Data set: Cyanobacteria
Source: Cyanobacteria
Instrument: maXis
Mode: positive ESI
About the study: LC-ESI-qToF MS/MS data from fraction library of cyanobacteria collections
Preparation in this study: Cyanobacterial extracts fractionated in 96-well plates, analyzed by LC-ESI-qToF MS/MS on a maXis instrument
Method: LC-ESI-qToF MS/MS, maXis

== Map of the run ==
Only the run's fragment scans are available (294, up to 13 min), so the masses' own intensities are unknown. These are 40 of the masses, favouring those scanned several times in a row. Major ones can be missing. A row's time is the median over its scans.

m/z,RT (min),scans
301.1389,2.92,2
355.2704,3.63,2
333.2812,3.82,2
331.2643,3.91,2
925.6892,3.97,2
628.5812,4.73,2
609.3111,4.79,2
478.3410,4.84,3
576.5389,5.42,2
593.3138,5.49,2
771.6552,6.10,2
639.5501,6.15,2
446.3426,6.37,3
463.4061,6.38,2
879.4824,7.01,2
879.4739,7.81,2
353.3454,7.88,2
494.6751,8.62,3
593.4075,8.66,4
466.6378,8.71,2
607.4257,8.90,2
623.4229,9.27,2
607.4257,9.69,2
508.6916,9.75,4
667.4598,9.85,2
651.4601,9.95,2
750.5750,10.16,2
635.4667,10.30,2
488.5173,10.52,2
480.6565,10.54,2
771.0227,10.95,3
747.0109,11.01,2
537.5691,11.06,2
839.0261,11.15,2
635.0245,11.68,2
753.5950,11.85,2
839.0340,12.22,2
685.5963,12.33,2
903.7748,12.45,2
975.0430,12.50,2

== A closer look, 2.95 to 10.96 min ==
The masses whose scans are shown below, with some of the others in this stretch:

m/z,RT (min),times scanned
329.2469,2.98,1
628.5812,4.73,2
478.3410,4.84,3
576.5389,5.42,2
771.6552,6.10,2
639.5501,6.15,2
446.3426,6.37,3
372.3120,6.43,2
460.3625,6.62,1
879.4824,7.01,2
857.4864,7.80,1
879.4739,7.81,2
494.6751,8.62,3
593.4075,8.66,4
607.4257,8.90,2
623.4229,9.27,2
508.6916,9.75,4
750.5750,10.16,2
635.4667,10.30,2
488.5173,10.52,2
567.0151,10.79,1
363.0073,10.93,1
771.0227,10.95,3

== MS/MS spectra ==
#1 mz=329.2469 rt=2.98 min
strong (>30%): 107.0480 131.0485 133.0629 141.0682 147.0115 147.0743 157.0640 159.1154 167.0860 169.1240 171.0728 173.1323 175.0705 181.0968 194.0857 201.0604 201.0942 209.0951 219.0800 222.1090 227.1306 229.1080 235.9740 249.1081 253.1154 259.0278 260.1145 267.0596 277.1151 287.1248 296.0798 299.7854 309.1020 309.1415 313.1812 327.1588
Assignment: Tentative composition C22H33O2+.

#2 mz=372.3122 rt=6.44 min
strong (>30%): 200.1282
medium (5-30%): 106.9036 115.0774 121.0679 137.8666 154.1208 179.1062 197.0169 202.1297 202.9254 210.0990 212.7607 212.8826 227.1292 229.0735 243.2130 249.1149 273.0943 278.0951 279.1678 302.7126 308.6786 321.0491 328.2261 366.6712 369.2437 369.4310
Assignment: Tentative composition C21H42NO4+. A better scan would help confirm this. Estimated probability 0.69.
Fragment ions: 243.2130: C18H27+ | 200.1282: C10H18NO3+ loss of C11H24O | 179.1062: C11H15O2+ | 154.1208: C9H16NO+

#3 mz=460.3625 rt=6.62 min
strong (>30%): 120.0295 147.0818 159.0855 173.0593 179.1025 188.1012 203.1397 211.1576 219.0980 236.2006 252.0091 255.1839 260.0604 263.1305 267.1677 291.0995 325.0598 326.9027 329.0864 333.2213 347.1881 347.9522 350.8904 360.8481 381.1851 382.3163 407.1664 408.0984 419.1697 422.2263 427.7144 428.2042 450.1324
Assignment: The ion is C23H51NNaO6+. Another ion of the same compound would help confirm this.

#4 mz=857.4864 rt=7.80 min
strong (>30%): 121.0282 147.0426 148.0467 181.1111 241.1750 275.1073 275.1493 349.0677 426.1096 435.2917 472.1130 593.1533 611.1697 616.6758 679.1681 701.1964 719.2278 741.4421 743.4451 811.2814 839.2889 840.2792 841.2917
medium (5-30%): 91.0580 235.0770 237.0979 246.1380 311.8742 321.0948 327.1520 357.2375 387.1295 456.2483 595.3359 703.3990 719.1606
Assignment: Tentative composition C44H73O16+. Another ion of the same compound would help confirm this.

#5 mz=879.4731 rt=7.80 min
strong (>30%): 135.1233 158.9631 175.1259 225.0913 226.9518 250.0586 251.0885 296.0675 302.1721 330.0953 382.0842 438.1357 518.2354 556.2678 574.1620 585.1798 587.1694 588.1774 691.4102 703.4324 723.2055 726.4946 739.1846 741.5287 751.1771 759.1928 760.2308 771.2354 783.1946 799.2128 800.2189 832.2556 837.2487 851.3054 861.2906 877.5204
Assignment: Tentative composition C44H72NaO16+. A better scan would help confirm this.

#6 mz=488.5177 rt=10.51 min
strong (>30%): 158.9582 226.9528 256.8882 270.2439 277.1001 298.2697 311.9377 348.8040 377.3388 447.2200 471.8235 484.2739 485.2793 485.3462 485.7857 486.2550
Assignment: Tentative composition C32H67NNa+. Another ion of the same compound would help confirm this.

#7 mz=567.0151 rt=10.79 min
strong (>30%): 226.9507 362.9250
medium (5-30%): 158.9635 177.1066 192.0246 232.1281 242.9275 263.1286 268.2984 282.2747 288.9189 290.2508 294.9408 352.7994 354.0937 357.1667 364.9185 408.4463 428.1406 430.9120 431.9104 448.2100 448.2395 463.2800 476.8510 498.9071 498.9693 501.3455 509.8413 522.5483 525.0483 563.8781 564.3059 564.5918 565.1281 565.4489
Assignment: Reads as inorganic or metal-containing ion. A better scan would help confirm this. Estimated probability 0.63.

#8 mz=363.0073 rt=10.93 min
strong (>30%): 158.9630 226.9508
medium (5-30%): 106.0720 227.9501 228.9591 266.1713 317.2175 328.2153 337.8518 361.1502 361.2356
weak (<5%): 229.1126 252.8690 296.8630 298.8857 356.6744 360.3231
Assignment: Reads as inorganic or metal-containing ion. Estimated probability 0.80.

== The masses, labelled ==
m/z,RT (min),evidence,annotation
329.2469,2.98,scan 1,tentatively C22H33O2+
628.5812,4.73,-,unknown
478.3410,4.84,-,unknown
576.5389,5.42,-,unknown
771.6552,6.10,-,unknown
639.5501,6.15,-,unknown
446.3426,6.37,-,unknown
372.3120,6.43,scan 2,tentatively C21H42NO4+
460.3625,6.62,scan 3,probably C23H51NNaO6+
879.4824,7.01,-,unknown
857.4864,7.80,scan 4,tentatively C44H73O16+
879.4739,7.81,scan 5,tentatively C44H72NaO16+
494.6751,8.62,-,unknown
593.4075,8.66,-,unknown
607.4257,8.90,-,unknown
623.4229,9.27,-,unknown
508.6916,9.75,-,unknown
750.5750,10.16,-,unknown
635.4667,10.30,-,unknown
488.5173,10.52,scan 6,tentatively C32H67NNa+
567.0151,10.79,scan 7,probably an inorganic or metal-containing ion
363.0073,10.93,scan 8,probably an inorganic or metal-containing ion
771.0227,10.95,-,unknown